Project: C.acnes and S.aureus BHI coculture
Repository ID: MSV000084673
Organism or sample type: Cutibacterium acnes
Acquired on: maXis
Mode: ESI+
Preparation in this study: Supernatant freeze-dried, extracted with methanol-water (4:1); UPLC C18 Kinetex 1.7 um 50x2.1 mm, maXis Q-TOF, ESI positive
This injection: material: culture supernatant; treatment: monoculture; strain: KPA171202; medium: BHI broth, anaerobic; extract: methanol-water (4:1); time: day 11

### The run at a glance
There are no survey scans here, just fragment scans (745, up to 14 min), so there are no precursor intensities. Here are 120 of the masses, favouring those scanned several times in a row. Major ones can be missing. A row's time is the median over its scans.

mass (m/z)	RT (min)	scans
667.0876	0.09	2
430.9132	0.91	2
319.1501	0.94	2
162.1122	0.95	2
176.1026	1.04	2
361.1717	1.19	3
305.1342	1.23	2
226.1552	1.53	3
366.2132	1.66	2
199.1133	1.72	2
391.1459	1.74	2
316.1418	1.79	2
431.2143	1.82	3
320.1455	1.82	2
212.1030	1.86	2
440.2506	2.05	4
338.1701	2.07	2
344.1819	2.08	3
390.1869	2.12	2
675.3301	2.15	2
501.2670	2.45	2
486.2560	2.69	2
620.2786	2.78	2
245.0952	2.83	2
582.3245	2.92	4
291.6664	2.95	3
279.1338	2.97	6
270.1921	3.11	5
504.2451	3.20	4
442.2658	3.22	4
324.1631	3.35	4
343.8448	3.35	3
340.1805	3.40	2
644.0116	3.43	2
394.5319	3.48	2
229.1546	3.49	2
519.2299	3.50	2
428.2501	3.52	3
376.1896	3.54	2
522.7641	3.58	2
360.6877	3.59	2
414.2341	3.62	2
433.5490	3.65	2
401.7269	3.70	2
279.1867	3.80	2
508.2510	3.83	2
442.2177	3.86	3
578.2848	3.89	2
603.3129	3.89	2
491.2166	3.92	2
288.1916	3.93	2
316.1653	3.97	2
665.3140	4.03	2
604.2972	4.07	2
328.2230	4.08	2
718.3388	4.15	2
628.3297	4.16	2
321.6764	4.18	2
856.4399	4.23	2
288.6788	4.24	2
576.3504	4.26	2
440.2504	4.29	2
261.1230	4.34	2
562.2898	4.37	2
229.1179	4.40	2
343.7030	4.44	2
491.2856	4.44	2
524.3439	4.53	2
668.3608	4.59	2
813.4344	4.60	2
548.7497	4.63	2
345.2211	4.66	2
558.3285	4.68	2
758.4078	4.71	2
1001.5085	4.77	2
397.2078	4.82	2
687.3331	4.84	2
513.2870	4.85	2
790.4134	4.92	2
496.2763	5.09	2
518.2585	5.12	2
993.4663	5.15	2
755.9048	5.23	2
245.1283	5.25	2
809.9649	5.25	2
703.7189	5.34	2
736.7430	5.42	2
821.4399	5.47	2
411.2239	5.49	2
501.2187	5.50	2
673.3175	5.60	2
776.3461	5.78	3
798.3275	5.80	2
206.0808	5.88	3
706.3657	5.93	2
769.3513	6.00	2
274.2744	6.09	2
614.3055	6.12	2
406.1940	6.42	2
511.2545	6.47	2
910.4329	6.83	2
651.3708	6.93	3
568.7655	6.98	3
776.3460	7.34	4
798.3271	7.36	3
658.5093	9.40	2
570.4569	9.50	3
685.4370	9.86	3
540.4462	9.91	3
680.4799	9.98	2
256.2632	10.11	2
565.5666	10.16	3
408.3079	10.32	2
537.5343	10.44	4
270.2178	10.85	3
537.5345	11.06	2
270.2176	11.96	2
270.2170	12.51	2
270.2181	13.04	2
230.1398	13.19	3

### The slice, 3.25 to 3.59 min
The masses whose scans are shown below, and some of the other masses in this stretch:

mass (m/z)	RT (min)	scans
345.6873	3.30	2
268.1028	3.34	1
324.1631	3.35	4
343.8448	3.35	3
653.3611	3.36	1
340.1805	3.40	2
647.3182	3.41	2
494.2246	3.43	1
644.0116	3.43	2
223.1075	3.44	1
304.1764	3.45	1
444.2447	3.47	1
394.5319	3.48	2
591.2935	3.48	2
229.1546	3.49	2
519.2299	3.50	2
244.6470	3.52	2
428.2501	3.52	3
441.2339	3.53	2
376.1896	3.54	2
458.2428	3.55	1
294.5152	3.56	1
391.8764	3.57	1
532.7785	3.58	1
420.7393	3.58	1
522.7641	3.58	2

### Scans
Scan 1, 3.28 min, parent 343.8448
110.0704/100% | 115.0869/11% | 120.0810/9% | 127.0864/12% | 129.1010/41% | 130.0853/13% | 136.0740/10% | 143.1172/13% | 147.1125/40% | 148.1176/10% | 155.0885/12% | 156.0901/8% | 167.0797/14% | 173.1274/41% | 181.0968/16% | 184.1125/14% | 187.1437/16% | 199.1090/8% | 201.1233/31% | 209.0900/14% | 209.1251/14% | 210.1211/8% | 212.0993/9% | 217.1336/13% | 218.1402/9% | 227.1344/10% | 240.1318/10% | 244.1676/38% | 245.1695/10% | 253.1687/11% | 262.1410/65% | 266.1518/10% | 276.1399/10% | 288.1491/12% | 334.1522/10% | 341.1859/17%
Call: Fragments with one fitting formula: 127.0864 C6H11N2O+, 120.0810 C8H10N+, 115.0869 C5H11N2O+, 110.0704 C5H8N3+. No formula scored well. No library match.

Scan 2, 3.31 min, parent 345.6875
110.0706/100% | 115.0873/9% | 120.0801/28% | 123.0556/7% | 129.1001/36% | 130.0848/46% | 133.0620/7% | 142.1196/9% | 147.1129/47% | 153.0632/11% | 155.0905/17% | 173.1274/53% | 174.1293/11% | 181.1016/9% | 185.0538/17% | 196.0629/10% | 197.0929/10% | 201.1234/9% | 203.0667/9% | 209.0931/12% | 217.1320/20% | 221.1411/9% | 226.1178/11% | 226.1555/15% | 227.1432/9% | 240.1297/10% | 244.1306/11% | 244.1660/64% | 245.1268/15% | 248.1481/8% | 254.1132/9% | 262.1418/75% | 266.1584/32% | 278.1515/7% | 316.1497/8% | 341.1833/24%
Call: Fragments with one fitting formula: 123.0556 C6H7N2O+, 120.0801 C8H10N+, 110.0706 C5H8N3+. No formula scored well. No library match.

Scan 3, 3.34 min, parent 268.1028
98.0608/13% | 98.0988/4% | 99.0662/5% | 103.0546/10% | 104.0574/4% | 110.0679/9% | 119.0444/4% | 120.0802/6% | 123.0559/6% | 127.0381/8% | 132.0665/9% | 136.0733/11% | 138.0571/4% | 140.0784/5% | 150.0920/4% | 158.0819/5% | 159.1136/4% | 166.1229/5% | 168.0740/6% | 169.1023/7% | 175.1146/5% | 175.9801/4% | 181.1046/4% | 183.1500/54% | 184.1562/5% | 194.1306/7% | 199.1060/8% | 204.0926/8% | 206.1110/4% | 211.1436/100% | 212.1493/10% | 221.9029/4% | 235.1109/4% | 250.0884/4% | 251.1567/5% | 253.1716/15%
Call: No formula scored well. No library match.

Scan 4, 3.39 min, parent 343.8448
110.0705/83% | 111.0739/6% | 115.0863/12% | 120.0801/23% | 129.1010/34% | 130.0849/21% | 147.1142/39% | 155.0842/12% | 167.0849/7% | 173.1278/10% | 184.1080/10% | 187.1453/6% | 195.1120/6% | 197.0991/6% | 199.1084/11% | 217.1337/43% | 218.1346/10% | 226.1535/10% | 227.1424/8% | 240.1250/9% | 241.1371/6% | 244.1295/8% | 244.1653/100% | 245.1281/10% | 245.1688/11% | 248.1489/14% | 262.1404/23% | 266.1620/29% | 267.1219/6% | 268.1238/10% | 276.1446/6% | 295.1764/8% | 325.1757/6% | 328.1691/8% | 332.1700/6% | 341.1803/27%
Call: Fragments with one fitting formula: 120.0801 C8H10N+, 115.0863 C5H11N2O+, 110.0705 C5H8N3+. No formula scored well. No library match.

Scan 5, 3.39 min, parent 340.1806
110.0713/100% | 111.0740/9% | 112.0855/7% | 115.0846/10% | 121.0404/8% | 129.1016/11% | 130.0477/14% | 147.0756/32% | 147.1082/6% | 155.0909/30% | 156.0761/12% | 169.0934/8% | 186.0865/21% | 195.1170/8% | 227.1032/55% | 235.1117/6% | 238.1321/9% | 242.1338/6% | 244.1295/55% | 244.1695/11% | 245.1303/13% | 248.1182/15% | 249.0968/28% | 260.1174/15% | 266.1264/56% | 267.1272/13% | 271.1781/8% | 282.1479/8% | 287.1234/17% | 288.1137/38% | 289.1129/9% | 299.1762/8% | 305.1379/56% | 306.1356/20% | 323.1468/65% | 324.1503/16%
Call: Fragments with one fitting formula: 156.0761 C6H10N3O2+, 147.0756 C5H11N2O3+. No formula scored well. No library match.

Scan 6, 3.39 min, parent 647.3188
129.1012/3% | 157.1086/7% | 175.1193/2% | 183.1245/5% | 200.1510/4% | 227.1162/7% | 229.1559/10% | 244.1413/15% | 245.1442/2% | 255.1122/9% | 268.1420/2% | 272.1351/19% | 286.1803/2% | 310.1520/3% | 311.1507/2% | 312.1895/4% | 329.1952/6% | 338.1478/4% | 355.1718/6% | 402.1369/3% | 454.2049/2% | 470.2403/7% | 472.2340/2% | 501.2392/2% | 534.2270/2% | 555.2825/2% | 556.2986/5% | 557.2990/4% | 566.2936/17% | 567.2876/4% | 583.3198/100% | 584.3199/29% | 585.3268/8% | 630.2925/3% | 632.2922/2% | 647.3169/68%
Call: Ion formula probably C26H47N8O9S+. (p = 0.87).
Assigned peaks: m/z 157.1086 C6H13N4O+; m/z 227.1162 C6H19N4O3S+; m/z 229.1559 C14H19N3+•; m/z 272.1351 C10H18N5O4+; m/z 567.2876 C24H39N8O8+; m/z 647.3169 precursor

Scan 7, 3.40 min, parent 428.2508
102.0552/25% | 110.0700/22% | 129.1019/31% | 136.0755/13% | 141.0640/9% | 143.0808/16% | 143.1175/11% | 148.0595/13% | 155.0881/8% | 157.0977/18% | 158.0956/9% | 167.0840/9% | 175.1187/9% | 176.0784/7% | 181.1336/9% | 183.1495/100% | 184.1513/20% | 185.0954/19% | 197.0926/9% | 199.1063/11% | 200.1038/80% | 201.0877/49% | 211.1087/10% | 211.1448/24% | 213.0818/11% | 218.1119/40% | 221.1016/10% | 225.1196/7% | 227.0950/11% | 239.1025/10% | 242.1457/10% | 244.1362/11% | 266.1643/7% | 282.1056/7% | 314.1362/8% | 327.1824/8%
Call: Tentatively CCC(C)C(NC(=O)C1CCCN1)C(=O)NC(CCC(N)=O)C(=O)NC(C)C(=O)O or a related isomer (C19H33N5O6, [M+H]+). (p = 0.51).
Assigned peaks: m/z 102.0552 C4H8NO2+; m/z 129.1019 C6H13N2O+; m/z 136.0755 C8H10NO+; m/z 143.0808 C6H11N2O2+; m/z 143.1175 C7H15N2O+; m/z 148.0595 C5H10NO4+; m/z 158.0956 C11H12N+; m/z 175.1187 C6H15N4O2+; m/z 181.1336 C10H17N2O+; m/z 183.1495 C10H19N2O+; m/z 185.0954 C13H13O+; m/z 199.1063 C9H15N2O3+; m/z 213.0818 C4H13N4O6+; m/z 218.1119 C8H16N3O4+; m/z 221.1016 C9H17O6+; m/z 225.1196 C6H17N4O5+; m/z 239.1025 C11H15N2O4+; m/z 242.1457 C6H20N5O5+; m/z 266.1643 C17H20N3+
Candidates for C19H33N5O6 [M+H]+, with the chance of each: CCC(C)C(NC(=O)C1CCCN1)C(=O)NC(CCC(N)=O)C(=O)NC(C)C(=O)O, p=0.17; CC(C)CC(NC(=O)C1CCCN1)C(=O)NC(CCC(N)=O)C(=O)NC(C)C(=O)O, p=0.11; other, p=0.72

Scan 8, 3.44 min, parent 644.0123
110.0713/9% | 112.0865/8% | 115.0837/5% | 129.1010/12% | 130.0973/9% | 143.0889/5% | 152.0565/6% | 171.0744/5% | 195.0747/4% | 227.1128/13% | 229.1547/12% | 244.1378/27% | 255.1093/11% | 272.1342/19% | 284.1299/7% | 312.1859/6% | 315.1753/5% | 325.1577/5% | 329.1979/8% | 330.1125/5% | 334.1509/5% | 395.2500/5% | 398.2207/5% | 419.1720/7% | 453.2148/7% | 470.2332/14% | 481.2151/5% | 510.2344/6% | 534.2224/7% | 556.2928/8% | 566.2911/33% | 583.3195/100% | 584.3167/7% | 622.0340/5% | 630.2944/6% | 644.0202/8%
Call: Fragments with one fitting formula: 130.0973 C5H12N3O+, 112.0865 C5H10N3+. No formula scored well. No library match.

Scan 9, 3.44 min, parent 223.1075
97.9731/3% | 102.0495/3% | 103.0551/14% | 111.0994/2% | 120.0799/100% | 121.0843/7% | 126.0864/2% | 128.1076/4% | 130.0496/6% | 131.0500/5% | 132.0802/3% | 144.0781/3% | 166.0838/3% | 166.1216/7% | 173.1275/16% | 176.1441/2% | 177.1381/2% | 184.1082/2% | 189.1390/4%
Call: C11H15N2O3+; most likely C11H14N2O3 as [M+H]+. No structure assigned. (p = 0.99). Class: Carboxylic acids and derivatives.
Assigned peaks: m/z 120.0799 C8H10N+; m/z 130.0496 C5H8NO3+ (C6H7N lost)
Candidates for C11H14N2O3 [M+H]+, with the chance of each: Glycyl-phenylalanine, NCC(=O)NC(Cc1ccccc1)C(=O)O, p=0.35; 2-(methylcarbamoylamino)-3-phenylpropanoic acid, CNC(=O)NC(Cc1ccccc1)C(=O)O, p=0.04; other, p=0.61

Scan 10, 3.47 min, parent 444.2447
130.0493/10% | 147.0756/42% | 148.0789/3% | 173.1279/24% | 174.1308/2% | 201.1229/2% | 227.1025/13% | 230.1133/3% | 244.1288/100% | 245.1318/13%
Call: C19H34N5O7+; most likely C19H33N5O7 as [M+H]+. No structure assigned. (p = 1.00).
Assigned peaks: m/z 130.0493 C5H8NO3+; m/z 147.0756 C5H11N2O3+; m/z 173.1279 C8H17N2O2+; m/z 227.1025 C10H15N2O4+; m/z 244.1288 C10H18N3O4+
Candidates for C19H33N5O7 [M+H]+, with the chance of each: CCC(C)C(NC(=O)C(N)CO)C(=O)N1CCCC1C(=O)NC(CCC(N)=O)C(=O)O (in silico), p=0.13; CC(C)CC(NC(=O)C(N)CO)C(=O)N1CCCC1C(=O)NC(CCC(N)=O)C(=O)O (in silico), p=0.06; other, p=0.81

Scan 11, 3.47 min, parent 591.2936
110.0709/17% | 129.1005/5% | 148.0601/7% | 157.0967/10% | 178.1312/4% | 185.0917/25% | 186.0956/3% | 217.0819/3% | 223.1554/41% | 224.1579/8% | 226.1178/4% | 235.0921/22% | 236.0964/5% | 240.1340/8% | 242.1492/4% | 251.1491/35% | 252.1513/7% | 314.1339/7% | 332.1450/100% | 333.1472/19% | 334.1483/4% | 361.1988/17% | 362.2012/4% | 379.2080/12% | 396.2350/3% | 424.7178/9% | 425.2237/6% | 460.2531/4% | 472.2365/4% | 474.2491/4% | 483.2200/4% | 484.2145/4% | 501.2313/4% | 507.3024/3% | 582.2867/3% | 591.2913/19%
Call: Fragments with one fitting formula: 157.0967 C7H13N2O2+, 110.0709 C5H8N3+. No formula scored well. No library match.

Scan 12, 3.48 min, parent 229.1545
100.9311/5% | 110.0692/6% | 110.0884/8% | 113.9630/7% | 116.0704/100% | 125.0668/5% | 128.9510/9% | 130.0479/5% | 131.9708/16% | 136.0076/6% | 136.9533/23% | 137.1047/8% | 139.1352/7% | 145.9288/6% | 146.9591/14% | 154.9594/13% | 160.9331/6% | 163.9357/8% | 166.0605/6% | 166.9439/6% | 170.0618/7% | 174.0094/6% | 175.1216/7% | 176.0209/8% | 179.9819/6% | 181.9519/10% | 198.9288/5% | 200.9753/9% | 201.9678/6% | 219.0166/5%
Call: Ion formula probably C11H21N2O3+. (p = 0.60).
Assigned peaks: m/z 116.0704 C5H10NO2+; m/z 175.1216 C11H15N2+ (3 H2O lost)

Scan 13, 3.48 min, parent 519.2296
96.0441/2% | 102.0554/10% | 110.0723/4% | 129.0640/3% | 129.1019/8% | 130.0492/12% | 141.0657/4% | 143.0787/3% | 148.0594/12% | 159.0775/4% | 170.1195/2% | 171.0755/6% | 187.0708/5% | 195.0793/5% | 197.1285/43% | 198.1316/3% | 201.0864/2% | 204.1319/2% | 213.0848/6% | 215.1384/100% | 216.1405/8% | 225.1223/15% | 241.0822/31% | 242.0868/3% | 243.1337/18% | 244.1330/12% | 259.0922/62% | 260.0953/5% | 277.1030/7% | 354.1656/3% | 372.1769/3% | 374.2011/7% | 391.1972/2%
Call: C21H35N4O11+; most likely C21H34N4O11 as [M+H]+. No structure assigned. (p = 0.97).
Assigned peaks: m/z 102.0554 C4H8NO2+; m/z 129.1019 C6H13N2O+; m/z 130.0492 C5H8NO3+; m/z 148.0594 C5H10NO4+; m/z 171.0755 C7H11N2O3+; m/z 187.0708 C7H11N2O4+; m/z 195.0793 C14H11O+; m/z 197.1285 C10H17N2O2+; m/z 215.1384 C10H19N2O3+; m/z 225.1223 C11H17N2O3+; m/z 241.0822 C10H13N2O5+; m/z 243.1337 C11H19N2O4+; m/z 244.1330 C15H18NO2+; m/z 259.0922 C10H15N2O6+; m/z 277.1030 C10H17N2O7+
Candidates for C21H34N4O11 [M+H]+, with the chance of each: CC(C)CC(NC(=O)C(N)CCC(=O)O)C(=O)NC(CCC(=O)O)C(=O)NC(CCC(=O)O)C(=O)O (in silico), p=0.10; CCC(C)C(NC(=O)C(N)CCC(=O)O)C(=O)NC(CCC(=O)O)C(=O)NC(CCC(=O)O)C(=O)O (in silico), p=0.03; other, p=0.87

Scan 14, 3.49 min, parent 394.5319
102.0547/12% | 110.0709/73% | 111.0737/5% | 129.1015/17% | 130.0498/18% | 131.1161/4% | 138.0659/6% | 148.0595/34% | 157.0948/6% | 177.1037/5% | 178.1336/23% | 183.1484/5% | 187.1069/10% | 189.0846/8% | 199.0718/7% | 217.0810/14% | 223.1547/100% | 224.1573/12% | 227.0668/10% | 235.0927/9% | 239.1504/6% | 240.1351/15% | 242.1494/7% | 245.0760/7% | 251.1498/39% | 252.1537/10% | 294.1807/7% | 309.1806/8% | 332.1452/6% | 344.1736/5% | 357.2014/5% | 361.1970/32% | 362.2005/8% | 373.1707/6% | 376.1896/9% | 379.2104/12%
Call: Fragments with one fitting formula: 138.0659 C6H8N3O+, 130.0498 C5H8NO3+, 110.0709 C5H8N3+, 102.0547 C4H8NO2+. No formula scored well. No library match.

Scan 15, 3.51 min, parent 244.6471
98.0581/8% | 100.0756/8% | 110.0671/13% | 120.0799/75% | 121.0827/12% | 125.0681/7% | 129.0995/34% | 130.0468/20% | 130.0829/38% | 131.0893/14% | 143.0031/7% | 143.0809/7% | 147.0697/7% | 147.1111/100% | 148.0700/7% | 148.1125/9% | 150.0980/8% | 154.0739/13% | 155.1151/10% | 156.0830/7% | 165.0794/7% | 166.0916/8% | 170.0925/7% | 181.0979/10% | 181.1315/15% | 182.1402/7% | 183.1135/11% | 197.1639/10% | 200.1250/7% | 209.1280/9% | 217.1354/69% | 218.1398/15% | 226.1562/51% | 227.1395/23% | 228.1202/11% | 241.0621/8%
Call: No formula scored well. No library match.

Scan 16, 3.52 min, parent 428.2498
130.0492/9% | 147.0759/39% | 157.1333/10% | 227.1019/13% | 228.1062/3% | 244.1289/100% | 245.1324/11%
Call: C19H34N5O6+; most likely C19H33N5O6 as [M+H]+. No structure assigned. (p = 1.00).
Assigned peaks: m/z 130.0492 C5H8NO3+; m/z 147.0759 C5H11N2O3+; m/z 157.1333 C8H17N2O+; m/z 227.1019 C10H15N2O4+; m/z 244.1289 C10H18N3O4+
Candidates for C19H33N5O6 [M+H]+, with the chance of each: CCC(C)C(NC(=O)C(C)N)C(=O)N1CCCC1C(=O)NC(CCC(N)=O)C(=O)O (in silico), p=0.13; CC(C)CC(NC(=O)C(C)N)C(=O)N1CCCC1C(=O)NC(CCC(N)=O)C(=O)O (in silico), p=0.08; other, p=0.79

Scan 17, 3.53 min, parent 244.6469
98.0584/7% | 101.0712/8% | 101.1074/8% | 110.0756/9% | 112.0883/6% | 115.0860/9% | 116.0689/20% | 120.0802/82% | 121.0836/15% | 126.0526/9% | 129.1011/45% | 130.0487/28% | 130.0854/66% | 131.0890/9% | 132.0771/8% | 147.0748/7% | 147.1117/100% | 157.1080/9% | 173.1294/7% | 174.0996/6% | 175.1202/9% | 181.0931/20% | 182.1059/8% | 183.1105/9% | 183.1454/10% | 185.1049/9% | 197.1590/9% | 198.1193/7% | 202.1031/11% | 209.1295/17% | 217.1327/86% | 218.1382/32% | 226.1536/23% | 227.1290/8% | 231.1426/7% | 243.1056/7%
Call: No formula scored well. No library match.

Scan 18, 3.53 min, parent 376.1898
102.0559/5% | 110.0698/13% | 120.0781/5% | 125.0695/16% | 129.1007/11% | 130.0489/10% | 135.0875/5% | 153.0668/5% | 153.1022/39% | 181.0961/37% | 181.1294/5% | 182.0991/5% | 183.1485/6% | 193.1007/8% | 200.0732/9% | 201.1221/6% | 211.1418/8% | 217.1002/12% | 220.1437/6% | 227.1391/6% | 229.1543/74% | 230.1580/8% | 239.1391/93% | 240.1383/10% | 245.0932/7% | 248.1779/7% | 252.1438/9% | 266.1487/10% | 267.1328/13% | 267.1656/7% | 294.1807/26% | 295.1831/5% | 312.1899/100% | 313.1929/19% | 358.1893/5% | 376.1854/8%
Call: Ion formula probably C16H30N3O5S+. (p = 0.66).
Assigned peaks: m/z 130.0489 C5H8NO3+; m/z 153.1022 C8H13N2O+; m/z 181.0961 C9H13N2O2+; m/z 183.1485 C10H19N2O+; m/z 200.0732 C9H14NO2S+; m/z 201.1221 C9H17N2O3+; m/z 217.1002 C9H17N2O2S+; m/z 220.1437 C12H18N3O+; m/z 227.1391 C11H19N2O3+; m/z 229.1543 C11H21N2O3+; m/z 239.1391 C12H19N2O3+; m/z 248.1779 C11H26N3OS+; m/z 266.1487 C13H20N3O3+; m/z 267.1328 C13H19N2O4+; m/z 294.1807 C15H24N3O3+; m/z 312.1899 C15H26N3O4+ (CH4OS lost); m/z 376.1854 precursor

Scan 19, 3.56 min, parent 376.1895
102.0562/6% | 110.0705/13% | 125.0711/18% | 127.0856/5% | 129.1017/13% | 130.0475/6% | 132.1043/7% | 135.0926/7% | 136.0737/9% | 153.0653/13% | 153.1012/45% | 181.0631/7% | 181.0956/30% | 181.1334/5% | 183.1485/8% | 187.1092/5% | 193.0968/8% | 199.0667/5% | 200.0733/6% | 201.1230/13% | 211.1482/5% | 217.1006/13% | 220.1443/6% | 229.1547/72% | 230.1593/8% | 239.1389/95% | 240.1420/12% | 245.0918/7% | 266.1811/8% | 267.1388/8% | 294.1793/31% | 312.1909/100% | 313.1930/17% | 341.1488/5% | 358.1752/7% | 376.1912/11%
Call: Ion formula probably C16H30N3O5S+. (p = 0.66).
Assigned peaks: m/z 110.0705 C5H8N3+; m/z 125.0711 C6H9N2O+; m/z 127.0856 C6H11N2O+; m/z 129.1017 C6H13N2O+; m/z 153.0653 C7H9N2O2+; m/z 153.1012 C8H13N2O+; m/z 181.0631 C5H13N2O3S+; m/z 181.1334 C10H17N2O+; m/z 183.1485 C10H19N2O+; m/z 193.0968 C10H13N2O2+; m/z 200.0733 C9H14NO2S+; m/z 201.1230 C9H17N2O3+; m/z 217.1006 C9H17N2O2S+; m/z 220.1443 C12H18N3O+; m/z 229.1547 C11H21N2O3+; m/z 239.1389 C12H19N2O3+; m/z 294.1793 C15H24N3O3+; m/z 312.1909 C15H26N3O4+ (CH4OS lost); m/z 376.1912 precursor

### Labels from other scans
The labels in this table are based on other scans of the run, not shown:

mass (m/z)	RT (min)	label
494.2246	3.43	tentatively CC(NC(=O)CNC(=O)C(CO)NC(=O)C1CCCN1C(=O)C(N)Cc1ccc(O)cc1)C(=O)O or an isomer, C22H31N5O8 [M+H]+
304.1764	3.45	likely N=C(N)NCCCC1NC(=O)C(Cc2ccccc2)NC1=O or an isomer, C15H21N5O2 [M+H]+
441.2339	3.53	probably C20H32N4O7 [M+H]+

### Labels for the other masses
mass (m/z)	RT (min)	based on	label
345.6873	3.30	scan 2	unknown
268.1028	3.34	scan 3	unknown
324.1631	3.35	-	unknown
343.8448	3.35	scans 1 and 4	unknown
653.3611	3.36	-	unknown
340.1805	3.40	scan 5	unknown
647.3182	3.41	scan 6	tentatively C26H47N8O9S+
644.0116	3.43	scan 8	unknown
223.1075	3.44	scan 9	probably C11H14N2O3 [M+H]+
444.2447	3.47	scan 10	probably C19H33N5O7 [M+H]+
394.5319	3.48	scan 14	unknown
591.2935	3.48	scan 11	unknown
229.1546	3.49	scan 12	tentatively C11H21N2O3+
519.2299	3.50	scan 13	probably C21H34N4O11 [M+H]+
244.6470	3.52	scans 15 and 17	unknown
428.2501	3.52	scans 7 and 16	tentatively CCC(C)C(NC(=O)C1CCCN1)C(=O)NC(CCC(N)=O)C(=O)NC(C)C(=O)O or an isomer, C19H33N5O6 [M+H]+
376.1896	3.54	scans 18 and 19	tentatively C16H30N3O5S+
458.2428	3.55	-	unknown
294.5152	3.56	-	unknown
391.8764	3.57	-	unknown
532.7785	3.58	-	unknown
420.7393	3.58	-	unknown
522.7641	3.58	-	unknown